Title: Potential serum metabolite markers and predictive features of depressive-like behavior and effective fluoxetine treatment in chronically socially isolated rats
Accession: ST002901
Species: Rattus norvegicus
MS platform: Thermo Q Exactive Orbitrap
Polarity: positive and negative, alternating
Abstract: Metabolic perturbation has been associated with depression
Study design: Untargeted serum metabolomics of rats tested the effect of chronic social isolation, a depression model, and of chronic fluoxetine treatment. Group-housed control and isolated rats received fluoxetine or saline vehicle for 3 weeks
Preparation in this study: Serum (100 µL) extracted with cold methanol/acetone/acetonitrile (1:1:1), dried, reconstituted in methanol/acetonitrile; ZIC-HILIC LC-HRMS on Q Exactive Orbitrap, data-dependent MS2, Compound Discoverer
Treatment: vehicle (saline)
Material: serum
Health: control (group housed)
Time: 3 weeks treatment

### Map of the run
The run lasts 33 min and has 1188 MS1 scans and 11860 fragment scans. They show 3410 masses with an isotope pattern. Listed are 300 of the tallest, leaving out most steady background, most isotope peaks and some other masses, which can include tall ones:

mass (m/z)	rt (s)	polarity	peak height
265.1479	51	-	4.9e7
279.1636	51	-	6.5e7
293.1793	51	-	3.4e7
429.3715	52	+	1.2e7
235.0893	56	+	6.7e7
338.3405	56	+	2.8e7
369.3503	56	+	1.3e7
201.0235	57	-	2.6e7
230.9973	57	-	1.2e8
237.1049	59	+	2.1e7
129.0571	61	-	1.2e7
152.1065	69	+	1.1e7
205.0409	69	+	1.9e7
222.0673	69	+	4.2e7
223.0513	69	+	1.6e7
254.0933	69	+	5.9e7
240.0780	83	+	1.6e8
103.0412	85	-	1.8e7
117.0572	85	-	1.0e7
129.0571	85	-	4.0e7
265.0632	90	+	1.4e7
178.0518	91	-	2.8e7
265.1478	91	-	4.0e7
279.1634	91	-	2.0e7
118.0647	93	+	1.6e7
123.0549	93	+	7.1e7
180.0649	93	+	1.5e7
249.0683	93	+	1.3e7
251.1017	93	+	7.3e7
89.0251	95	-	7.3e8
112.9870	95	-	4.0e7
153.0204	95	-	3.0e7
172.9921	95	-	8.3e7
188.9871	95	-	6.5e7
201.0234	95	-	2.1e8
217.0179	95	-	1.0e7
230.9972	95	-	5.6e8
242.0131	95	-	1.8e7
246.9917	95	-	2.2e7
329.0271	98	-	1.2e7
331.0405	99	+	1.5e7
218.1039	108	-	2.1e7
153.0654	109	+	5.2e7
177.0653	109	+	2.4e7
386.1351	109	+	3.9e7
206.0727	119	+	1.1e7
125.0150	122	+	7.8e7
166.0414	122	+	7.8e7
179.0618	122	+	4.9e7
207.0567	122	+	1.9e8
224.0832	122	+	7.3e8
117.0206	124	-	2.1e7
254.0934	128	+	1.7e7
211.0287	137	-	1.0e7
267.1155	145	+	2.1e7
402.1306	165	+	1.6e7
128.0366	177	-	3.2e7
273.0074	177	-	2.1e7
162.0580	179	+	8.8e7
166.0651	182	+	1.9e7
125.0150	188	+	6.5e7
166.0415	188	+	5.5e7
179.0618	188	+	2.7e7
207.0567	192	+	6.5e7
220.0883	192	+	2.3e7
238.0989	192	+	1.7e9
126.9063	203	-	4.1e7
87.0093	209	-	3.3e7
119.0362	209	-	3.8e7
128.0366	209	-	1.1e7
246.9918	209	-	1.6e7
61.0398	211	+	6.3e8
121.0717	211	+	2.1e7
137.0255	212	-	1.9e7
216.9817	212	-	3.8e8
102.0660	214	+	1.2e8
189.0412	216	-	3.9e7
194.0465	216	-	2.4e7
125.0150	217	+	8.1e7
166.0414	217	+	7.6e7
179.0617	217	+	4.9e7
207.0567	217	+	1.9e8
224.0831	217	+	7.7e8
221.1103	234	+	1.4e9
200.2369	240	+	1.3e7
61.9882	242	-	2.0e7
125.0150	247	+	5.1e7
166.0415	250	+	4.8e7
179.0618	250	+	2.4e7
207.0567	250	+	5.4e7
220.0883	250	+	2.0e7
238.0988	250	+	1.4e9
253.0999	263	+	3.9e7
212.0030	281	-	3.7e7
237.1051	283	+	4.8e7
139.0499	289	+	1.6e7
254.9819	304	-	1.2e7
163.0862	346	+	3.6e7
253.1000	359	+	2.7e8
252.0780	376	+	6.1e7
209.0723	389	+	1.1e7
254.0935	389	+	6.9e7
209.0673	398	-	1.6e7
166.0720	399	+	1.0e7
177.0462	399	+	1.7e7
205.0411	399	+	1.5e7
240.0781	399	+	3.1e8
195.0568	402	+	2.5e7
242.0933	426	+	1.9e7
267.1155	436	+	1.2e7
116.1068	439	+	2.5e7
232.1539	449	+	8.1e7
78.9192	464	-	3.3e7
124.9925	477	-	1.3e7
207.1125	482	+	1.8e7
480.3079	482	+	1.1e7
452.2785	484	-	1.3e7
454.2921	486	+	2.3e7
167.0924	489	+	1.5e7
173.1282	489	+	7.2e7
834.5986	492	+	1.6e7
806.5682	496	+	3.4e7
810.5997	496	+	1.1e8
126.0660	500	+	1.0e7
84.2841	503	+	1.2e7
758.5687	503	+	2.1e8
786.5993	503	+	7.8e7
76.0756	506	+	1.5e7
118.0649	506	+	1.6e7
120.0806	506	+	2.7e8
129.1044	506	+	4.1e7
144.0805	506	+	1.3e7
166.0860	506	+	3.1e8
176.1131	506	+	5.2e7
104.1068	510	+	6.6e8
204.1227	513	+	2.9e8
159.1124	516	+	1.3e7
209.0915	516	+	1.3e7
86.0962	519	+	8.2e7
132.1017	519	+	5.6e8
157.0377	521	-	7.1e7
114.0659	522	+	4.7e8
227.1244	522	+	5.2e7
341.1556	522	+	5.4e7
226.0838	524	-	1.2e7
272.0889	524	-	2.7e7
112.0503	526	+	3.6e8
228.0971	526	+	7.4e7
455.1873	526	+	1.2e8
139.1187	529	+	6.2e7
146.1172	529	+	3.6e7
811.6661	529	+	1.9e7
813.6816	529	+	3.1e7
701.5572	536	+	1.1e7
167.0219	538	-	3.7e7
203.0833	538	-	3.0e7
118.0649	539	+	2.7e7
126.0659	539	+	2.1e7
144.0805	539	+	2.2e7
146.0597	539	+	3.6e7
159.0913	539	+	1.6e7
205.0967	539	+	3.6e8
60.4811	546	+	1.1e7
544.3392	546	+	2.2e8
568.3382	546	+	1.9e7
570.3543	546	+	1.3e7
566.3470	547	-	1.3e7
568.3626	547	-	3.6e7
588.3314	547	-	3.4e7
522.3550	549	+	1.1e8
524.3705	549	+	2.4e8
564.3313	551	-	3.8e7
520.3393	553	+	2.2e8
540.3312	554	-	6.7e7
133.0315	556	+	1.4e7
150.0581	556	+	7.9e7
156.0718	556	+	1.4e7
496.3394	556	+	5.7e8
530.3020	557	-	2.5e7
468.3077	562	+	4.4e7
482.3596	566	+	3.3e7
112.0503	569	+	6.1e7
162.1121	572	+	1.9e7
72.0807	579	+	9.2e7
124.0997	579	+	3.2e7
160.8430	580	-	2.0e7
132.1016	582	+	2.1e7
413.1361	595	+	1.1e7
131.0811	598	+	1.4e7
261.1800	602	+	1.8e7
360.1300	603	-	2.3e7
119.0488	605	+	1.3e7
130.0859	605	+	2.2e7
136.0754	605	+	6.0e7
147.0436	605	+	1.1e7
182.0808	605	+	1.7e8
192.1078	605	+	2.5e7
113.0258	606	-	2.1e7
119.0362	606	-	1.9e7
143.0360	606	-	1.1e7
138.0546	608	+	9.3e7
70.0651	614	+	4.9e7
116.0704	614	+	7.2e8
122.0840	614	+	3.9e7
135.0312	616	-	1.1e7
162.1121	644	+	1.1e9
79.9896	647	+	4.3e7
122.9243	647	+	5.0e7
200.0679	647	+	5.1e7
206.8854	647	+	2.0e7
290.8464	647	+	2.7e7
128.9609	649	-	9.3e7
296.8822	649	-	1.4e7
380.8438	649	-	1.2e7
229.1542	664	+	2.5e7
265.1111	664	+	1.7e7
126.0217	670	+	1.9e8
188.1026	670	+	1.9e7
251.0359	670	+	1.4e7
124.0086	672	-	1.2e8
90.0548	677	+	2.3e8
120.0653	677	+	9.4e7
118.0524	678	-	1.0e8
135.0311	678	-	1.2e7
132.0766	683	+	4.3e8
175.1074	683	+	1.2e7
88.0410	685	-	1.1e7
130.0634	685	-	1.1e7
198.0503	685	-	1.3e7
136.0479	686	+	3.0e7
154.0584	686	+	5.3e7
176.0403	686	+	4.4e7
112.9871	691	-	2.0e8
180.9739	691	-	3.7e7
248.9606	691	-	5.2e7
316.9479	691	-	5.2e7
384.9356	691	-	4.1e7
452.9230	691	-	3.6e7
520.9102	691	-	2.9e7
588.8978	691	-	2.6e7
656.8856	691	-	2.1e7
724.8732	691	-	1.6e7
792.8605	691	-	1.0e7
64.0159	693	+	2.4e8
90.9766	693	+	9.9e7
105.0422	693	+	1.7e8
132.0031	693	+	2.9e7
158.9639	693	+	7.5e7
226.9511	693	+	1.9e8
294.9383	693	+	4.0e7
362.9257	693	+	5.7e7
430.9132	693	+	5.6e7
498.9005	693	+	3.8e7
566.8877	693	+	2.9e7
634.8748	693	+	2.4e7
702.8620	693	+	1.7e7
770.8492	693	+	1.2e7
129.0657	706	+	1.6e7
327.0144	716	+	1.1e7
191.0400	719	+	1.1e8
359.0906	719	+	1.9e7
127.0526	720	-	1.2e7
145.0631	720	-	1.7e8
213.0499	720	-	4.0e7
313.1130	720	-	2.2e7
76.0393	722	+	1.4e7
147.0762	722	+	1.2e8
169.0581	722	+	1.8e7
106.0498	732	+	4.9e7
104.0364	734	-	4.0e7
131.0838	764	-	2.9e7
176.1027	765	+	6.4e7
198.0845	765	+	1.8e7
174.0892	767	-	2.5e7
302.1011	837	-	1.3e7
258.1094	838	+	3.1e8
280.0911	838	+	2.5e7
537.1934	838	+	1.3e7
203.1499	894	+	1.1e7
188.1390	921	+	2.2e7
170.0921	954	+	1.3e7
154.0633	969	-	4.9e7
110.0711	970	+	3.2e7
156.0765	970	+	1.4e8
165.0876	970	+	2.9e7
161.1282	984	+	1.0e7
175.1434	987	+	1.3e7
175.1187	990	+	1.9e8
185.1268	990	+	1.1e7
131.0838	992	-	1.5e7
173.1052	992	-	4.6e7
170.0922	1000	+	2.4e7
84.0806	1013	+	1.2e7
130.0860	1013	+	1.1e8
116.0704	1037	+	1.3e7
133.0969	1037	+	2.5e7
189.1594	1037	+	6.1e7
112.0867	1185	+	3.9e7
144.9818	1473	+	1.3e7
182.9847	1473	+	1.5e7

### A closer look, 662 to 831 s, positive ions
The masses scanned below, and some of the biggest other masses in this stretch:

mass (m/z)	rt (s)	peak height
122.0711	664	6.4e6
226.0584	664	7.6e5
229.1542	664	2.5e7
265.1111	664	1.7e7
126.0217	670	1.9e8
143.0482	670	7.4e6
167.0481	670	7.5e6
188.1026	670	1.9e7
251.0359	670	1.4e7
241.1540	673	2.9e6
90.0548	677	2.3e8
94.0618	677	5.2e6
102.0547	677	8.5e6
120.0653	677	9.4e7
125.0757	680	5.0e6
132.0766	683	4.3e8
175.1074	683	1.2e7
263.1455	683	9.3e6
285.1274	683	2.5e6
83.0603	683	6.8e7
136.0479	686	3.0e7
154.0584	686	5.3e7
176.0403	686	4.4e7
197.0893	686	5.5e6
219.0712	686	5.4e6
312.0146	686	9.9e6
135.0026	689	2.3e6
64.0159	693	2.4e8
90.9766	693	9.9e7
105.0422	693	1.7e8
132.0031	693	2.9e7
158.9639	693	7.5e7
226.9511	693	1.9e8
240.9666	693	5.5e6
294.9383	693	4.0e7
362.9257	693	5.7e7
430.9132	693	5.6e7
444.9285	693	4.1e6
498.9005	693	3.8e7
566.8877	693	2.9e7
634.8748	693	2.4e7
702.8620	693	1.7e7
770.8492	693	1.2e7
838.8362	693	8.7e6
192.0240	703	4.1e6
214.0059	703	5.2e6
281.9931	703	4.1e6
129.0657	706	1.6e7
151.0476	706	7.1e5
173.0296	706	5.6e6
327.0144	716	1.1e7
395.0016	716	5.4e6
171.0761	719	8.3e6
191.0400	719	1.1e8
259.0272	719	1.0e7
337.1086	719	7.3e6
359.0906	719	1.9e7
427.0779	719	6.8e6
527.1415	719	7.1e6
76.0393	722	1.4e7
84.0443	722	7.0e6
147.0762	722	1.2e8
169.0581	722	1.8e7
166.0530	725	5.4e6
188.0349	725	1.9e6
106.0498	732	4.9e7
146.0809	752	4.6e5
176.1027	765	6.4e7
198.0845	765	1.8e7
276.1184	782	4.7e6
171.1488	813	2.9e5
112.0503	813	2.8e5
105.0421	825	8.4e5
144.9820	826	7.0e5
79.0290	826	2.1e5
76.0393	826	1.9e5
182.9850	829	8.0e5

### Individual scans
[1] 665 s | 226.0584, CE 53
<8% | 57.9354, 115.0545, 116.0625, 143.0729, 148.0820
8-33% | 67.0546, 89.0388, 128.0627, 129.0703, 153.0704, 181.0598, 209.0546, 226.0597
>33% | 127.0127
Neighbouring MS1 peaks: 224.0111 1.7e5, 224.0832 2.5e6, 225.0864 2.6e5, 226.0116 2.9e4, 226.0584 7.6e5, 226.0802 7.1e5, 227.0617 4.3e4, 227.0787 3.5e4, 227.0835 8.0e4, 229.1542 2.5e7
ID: Ion formula C7H13KN3O3+; adduct and structure open. This ion alone may not settle the call.

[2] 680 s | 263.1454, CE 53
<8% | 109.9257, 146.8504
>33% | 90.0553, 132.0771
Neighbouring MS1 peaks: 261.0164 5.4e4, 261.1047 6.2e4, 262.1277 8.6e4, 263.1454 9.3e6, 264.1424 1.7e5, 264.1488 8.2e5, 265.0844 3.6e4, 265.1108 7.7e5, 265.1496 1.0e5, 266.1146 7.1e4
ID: [2M+H]+ of C4H9N3O2, probably Creatine, CN(CC(=O)O)C(=N)N. Confidence 0.83. Likely class: Carboxylic acids and derivatives. This ion alone may not settle the call.
Assigned peaks: m/z 90.0553 C3H8NO2+; m/z 132.0771 C4H10N3O2+

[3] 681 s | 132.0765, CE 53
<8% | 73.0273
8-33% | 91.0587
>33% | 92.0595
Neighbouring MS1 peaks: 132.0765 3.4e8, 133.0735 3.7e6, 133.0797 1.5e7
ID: Comes out with scan 2, and together they fit one molecule, C4H9N3O2, as [2M+H]+ there and [M+H]+ here. So this ion is probably C4H10N3O2+.

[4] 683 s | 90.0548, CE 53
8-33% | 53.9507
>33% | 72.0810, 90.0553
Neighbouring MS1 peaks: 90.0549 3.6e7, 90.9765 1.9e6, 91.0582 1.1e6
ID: Ion formula C3H8NO2+; adduct and structure open. This scan alone may not settle the call.

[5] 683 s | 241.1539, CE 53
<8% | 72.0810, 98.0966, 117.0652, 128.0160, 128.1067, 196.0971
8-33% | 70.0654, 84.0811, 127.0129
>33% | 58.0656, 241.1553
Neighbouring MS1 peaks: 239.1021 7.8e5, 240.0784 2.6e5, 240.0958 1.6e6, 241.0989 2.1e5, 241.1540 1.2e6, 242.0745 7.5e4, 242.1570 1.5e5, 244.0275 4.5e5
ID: Ion formula C12H21N2O3+; adduct and structure open. Confidence 0.98. Likely class: Carboxylic acids and derivatives. This scan alone may not settle the call.
Assigned peaks: m/z 58.0656 C3H8N+; m/z 70.0654 C4H8N+; m/z 84.0811 C5H10N+; m/z 98.0966 C6H12N+; m/z 128.1067 C7H14NO+; m/z 196.0971 C10H14NO3+ (loss of C2H7N); m/z 241.1553 C12H21N2O3+ (precursor)
Chance of each structure for C12H21N2O3 [M]+: N,N-dimethyl-prolyl-proline, C[N+]1(C)CCCC1C(=O)N1CCCC1C(=O)O: 0.29; other: 0.71

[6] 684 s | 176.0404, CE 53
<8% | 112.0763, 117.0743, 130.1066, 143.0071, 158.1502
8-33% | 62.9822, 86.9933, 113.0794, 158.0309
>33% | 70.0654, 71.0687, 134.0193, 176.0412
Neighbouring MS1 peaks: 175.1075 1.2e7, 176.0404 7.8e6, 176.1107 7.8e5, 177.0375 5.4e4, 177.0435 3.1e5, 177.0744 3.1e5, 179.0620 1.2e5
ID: Precursor loses H2O to 158.0309.

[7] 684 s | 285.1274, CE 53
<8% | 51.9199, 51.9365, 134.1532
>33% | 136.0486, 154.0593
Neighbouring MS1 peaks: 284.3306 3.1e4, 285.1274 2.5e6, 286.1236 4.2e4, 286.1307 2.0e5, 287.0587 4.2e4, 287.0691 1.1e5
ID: Appears at about the same time as scan 2, and the two masses fit one molecule, C4H9N3O2, as [2M+H]+ there and [2M+Na]+ here. Tentatively Creatine, CN(CC(=O)O)C(=N)N (C4H9N3O2, [2M+Na]+). Confidence 0.62. Likely class: Carboxylic acids and derivatives. This ion alone may not settle the call.
Assigned peaks: m/z 136.0486 C4H7N3NaO+; m/z 154.0593 C4H9N3NaO2+

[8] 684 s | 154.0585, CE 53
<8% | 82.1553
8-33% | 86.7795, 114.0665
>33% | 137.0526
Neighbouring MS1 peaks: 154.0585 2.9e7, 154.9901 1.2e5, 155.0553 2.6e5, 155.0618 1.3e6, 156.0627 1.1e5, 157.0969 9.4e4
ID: Ion formula C4H9N3NaO2+; adduct and structure open. This ion alone may not settle the call. Some main peaks are unassigned, so the spectrum may be mixed.

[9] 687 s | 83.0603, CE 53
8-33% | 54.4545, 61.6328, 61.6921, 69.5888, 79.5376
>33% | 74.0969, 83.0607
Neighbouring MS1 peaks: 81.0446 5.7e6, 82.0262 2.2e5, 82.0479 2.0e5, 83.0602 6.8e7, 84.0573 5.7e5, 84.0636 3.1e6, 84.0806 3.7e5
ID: Tentative composition C4H7N2+. This scan alone may not settle the call. Some main peaks are unassigned, so the spectrum may be mixed.

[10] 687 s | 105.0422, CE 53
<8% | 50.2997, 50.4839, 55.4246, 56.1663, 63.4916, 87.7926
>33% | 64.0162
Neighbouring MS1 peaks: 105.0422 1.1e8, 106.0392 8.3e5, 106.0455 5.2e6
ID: Tentative composition C4H6N2Na+. This scan alone may not settle the call. Confidence 0.76.
Assigned peaks: m/z 64.0162 C2H3NNa+ (loss of C2H3N)

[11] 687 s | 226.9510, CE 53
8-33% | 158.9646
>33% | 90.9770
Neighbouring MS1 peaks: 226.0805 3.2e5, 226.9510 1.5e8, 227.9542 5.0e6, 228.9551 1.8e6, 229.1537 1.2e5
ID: Likely salt cluster ion. Confidence 0.97.

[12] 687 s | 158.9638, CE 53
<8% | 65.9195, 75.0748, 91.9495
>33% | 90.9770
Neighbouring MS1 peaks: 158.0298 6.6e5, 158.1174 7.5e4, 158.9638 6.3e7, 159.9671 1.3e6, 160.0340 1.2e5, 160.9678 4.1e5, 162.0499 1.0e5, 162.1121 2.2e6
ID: Likely salt cluster ion. Confidence 0.65.

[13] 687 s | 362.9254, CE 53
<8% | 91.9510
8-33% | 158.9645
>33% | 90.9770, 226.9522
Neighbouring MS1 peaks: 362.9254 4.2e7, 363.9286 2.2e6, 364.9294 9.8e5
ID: Likely salt cluster ion. Confidence 0.80.

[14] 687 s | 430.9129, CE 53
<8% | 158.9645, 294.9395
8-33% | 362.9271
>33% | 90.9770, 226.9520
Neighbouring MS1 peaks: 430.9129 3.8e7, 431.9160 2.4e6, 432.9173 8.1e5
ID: Likely salt cluster ion. Confidence 0.80.

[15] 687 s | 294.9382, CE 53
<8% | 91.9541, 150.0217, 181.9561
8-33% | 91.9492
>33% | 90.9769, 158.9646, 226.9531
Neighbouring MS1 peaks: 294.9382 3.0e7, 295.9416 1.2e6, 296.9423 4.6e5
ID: Likely salt cluster ion. Confidence 0.80.

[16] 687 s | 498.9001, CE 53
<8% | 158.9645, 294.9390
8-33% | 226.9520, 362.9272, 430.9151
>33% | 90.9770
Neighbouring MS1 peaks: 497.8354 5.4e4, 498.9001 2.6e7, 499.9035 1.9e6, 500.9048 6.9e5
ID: Likely salt cluster ion. Confidence 0.80.

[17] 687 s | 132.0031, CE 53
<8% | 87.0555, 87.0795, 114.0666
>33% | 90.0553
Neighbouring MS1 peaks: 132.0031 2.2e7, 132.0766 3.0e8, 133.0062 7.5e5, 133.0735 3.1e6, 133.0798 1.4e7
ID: No annotation. The spectrum may be mixed.

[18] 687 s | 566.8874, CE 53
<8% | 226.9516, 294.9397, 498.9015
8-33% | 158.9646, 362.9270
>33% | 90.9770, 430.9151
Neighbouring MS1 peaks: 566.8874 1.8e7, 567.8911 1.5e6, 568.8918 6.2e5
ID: Likely salt cluster ion. Confidence 0.80.

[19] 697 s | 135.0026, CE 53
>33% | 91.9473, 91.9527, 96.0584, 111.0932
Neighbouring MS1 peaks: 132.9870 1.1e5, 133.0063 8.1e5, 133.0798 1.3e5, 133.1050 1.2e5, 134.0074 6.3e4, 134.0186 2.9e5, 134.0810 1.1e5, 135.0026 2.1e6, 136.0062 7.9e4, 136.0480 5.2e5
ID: Likely inorganic or metal-containing ion. Confidence 0.65.

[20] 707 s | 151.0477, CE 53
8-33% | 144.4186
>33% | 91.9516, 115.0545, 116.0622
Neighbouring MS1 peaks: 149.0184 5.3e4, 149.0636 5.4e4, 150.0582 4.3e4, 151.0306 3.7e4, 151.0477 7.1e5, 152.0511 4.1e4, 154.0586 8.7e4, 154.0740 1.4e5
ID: Tentative composition C5H8N2NaO2+. This ion alone may not settle the call. Some main peaks are unassigned, so the spectrum may be mixed.

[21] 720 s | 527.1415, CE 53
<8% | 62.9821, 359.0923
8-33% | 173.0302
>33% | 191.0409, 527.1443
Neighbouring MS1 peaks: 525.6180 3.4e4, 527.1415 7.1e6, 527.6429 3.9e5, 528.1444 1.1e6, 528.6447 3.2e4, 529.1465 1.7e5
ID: Ranked ion formulas (unconfirmed): C27H24N2NaO8+ 0.63. The first would be C27H24N2O8 as [M+Na]+.

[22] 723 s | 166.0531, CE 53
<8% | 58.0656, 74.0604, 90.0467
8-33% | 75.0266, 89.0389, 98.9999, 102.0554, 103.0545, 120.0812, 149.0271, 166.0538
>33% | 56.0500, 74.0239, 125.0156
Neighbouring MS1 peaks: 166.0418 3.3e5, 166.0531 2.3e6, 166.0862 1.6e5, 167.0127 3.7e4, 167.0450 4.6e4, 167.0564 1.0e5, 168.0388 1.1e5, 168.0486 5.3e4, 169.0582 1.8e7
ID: [M+H]+ of C5H11NO3S, probably Methionine sulfoxide, C[S+]([O-])CCC(N)C(=O)O. Confidence 0.83. Likely class: Carboxylic acids and derivatives.
Assigned peaks: m/z 56.0500 C3H6N+; m/z 74.0239 C2H4NO2+ (loss of C3H8OS); m/z 74.0604 C3H8NO+ (loss of C2H4O2S); m/z 102.0554 C4H8NO2+ (loss of CH4OS); m/z 149.0271 C5H9O3S+ (loss of NH3); m/z 166.0538 C5H12NO3S+ (precursor)
Chance of each structure for C5H11NO3S [M+H]+: Methionine sulfoxide, C[S+]([O-])CCC(N)C(=O)O: 0.83; other: 0.17

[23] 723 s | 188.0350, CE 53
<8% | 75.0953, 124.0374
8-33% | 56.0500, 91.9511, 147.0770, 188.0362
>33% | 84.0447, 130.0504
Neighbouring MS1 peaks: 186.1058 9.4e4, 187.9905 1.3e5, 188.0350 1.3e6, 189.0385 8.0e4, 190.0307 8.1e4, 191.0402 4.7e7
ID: Comes out with scan 22, and the two masses fit one molecule, C5H11NO3S, as [M+H]+ there and [M+Na]+ here. [M+Na]+ of C5H11NO3S, probably Methionine sulfoxide, C[S+]([O-])CCC(N)C(=O)O. Confidence 0.77.
Assigned peaks: m/z 56.0500 C3H6N+; m/z 84.0447 C4H6NO+; m/z 124.0374 C4H7NNaO2+ (loss of CH4OS); m/z 130.0504 C5H8NO3+; m/z 188.0362 C5H11NNaO3S+ (precursor)
Chance of each structure for C5H11NO3S [M+Na]+: Methionine sulfoxide, C[S+]([O-])CCC(N)C(=O)O: 0.77; other: 0.23

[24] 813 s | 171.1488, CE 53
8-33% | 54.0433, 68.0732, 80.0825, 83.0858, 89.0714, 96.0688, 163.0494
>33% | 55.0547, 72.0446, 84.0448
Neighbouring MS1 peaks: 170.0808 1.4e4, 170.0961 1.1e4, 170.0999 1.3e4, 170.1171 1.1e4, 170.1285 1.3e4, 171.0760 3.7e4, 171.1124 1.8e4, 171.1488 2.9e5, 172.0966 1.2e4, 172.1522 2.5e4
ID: C9H19N2O+; most likely C9H18N2O as [M+H]+. No structure assigned. Confidence 0.93.
Assigned peaks: m/z 55.0547 C4H7+; m/z 72.0446 C3H6NO+ (loss of C6H13N); m/z 83.0858 C6H11+ (loss of C3H8N2O); m/z 84.0448 C4H6NO+ (loss of C5H13N); m/z 89.0714 C3H9N2O+ (loss of C6H10)
Chance of each structure for C9H18N2O [M+H]+: 3-Cyclohexyl-1,1-dimethylurea, CN(C)C(=O)NC1CCCCC1: 0.50; other: 0.50

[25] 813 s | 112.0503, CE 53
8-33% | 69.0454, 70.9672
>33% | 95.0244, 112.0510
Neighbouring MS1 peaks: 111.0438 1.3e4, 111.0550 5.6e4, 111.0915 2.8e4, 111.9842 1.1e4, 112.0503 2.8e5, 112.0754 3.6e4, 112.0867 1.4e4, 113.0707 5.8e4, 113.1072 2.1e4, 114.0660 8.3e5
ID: C4H6N3O+; most likely C4H5N3O as [M+H]+. No structure assigned. Confidence 0.90.
Assigned peaks: m/z 69.0454 C3H5N2+ (loss of HNCO); m/z 95.0244 C4H3N2O+ (loss of NH3); m/z 112.0510 C4H6N3O+ (precursor)
Chance of each structure for C4H5N3O [M+H]+: Cytosine, N=c1ccnc(O)[nH]1: 0.34; Imexon, NC1=NC(=O)N2CC12: 0.06; other: 0.60

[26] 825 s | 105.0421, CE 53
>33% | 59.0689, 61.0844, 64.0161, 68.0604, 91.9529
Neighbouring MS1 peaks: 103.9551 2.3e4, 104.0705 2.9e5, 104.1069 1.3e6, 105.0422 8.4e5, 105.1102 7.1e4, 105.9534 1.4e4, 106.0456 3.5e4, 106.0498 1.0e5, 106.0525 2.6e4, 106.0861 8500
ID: Tentative composition C4H6N2Na+.

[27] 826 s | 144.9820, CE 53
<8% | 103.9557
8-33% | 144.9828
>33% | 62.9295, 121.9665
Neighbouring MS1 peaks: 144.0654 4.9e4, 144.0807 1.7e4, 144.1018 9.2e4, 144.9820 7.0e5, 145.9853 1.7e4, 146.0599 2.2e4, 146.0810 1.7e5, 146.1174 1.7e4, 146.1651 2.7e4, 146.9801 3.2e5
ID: Likely inorganic or metal-containing ion. Confidence 0.80.

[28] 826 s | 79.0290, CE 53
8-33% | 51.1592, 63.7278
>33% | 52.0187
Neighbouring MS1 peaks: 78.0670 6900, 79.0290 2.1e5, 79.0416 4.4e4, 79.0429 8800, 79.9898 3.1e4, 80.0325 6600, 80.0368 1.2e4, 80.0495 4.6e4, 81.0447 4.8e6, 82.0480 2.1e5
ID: C4H3N2+; most likely C4H2N2 as [M+H]+. No structure assigned. This scan alone may not settle the call. Confidence 0.82.
Assigned peaks: m/z 52.0187 C3H2N+ (loss of HCN)
Chance of each structure for C4H2N2 [M+H]+: fumaronitrile, N#CC=CC#N: 0.10; other: 0.90

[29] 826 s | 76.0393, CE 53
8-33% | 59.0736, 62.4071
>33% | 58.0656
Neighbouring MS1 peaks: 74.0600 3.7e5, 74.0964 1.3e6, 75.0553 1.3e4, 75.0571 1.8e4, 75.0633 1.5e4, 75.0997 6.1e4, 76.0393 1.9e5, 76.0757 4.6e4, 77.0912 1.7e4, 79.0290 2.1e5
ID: Ion formula C2H6NO2+; adduct and structure open. Some main peaks are unassigned, so the spectrum may be mixed.

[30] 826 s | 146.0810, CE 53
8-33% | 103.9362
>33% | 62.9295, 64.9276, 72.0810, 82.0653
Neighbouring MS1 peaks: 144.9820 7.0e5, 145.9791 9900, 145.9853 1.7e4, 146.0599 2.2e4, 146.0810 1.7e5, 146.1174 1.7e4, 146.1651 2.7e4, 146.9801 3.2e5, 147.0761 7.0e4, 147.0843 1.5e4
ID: C6H12NO3+; most likely C6H11NO3 as [M+H]+. No structure assigned. Some main peaks are unassigned, so the spectrum may be mixed.

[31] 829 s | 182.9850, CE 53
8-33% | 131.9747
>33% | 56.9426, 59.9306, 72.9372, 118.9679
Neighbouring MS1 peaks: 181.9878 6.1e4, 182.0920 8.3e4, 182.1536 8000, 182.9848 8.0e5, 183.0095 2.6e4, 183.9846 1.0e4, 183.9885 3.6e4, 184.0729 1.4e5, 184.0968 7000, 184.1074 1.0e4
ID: Likely inorganic or metal-containing ion. Confidence 0.80.

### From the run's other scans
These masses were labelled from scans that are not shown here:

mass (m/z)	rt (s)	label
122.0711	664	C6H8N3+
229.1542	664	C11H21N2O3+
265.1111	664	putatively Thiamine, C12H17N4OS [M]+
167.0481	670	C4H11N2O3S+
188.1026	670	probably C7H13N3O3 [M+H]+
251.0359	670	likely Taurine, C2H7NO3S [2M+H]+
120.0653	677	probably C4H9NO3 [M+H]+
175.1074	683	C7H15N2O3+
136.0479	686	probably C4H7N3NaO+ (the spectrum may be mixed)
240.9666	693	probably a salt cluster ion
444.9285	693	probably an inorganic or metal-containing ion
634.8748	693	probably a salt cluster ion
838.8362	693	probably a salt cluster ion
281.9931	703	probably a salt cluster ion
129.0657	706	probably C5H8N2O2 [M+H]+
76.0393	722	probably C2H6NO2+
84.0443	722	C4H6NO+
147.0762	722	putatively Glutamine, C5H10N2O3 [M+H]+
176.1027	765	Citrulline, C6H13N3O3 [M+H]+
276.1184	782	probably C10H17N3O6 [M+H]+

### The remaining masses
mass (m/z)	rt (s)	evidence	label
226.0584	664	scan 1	probably C7H13KN3O3+
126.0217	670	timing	probably [M+H]+ of the molecule that gives 251.0359 (likely Taurine)
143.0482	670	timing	probably [M+NH4]+ of the molecule that gives 251.0359 (likely Taurine)
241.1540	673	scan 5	probably C12H21N2O3+
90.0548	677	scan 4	probably C3H8NO2+
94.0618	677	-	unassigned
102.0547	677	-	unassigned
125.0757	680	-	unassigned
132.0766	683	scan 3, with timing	probably [M+H]+ of the molecule that gives 263.1455 (likely Creatine)
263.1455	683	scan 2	likely Creatine, C4H9N3O2 [2M+H]+
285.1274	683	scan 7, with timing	probably [2M+Na]+ of the molecule that gives 263.1455 (likely Creatine)
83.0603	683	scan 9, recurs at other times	tentatively C4H7N2+ (the spectrum may be mixed) (perhaps background, or a peak's tail)
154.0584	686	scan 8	probably C4H9N3NaO2+ (the spectrum may be mixed), which with 176.0403 fits [M+Na]+ of C4H9N3O2
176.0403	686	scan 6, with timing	probably [M+2Na-H]+ of the molecule that gives 154.0584 (C4H9N3O2)
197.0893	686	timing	probably [M+Na]+ of the molecule that gives 175.1074 (C7H14N2O3)
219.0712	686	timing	probably [M+2Na-H]+ of the molecule that gives 175.1074 (C7H14N2O3)
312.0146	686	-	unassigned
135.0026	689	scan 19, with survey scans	probably an isotope peak of 132.0031
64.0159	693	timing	probably an in-source fragment of the molecule that gives 105.0422 (tentatively C4H6N2Na+)
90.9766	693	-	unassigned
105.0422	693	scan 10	tentatively C4H6N2Na+
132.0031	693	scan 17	unassigned
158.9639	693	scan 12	probably a salt cluster ion
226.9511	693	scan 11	probably a salt cluster ion
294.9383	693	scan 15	probably a salt cluster ion
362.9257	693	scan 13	probably a salt cluster ion
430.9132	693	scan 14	probably a salt cluster ion
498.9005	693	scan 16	probably a salt cluster ion
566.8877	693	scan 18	probably a salt cluster ion
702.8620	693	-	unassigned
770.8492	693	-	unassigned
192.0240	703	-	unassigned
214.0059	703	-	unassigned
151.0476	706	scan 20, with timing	probably [M+Na]+ of the molecule that gives 129.0657 (C5H8N2O2)
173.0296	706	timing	probably [M+2Na-H]+ of the molecule that gives 129.0657 (C5H8N2O2)
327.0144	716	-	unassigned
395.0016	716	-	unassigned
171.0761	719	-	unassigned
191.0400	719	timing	probably [M+2Na-H]+ of the molecule that gives 147.0762 (putatively Glutamine)
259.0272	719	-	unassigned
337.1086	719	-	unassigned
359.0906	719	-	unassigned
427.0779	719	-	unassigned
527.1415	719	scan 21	unassigned
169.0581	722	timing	probably [M+Na]+ of the molecule that gives 147.0762 (putatively Glutamine)
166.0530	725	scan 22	likely Methionine sulfoxide, C5H11NO3S [M+H]+
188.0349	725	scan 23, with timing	probably [M+Na]+ of the molecule that gives 166.0530 (likely Methionine sulfoxide)
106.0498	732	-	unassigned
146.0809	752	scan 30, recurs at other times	probably C6H11NO3 [M+H]+ (the spectrum may be mixed) (perhaps background, or a peak's tail)
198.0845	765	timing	probably [M+Na]+ of the molecule that gives 176.1027 (Citrulline)
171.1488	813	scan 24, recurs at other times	probably C9H18N2O [M+H]+ (perhaps background, or a peak's tail)
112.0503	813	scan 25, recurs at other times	probably C4H5N3O [M+H]+ (perhaps background, or a peak's tail)
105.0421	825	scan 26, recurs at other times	tentatively C4H6N2Na+ (perhaps background, or a peak's tail)
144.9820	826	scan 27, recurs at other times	probably an inorganic or metal-containing ion (perhaps background, or a peak's tail)
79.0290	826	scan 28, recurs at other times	probably C4H2N2 [M+H]+ (perhaps background, or a peak's tail)
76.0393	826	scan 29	probably C2H6NO2+ (the spectrum may be mixed)
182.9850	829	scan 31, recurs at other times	probably an inorganic or metal-containing ion (perhaps background, or a peak's tail)

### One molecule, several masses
- At 670 s, 3 masses probably come from one molecule, likely Taurine (C2H7NO3S): 251.0359 [2M+H]+, 126.0217 [M+H]+ and 143.0482 [M+NH4]+.
- At 683 s, 3 masses probably come from one molecule, likely Creatine (C4H9N3O2): 263.1455 [2M+H]+, 132.0766 [M+H]+ and 285.1274 [2M+Na]+.
- At 683 s, 3 masses probably come from one molecule, C7H14N2O3: 175.1074 [M+H]+, 197.0893 [M+Na]+ and 219.0712 [M+2Na-H]+.
- At 686 s, 2 masses probably come from one molecule, C4H9N3O2: 154.0584 [M+Na]+ and 176.0403 [M+2Na-H]+.
- At 706 s, 3 masses probably come from one molecule, C5H8N2O2: 129.0657 [M+H]+, 151.0476 [M+Na]+ and 173.0296 [M+2Na-H]+.
- At 722 s, 3 masses probably come from one molecule, putatively Glutamine (C5H10N2O3): 147.0762 [M+H]+, 169.0581 [M+Na]+ and 191.0400 [M+2Na-H]+.
- At 725 s, 2 masses probably come from one molecule, likely Methionine sulfoxide (C5H11NO3S): 166.0530 [M+H]+ and 188.0349 [M+Na]+.
- At 765 s, 2 masses probably come from one molecule, Citrulline (C6H13N3O3): 176.1027 [M+H]+ and 198.0845 [M+Na]+.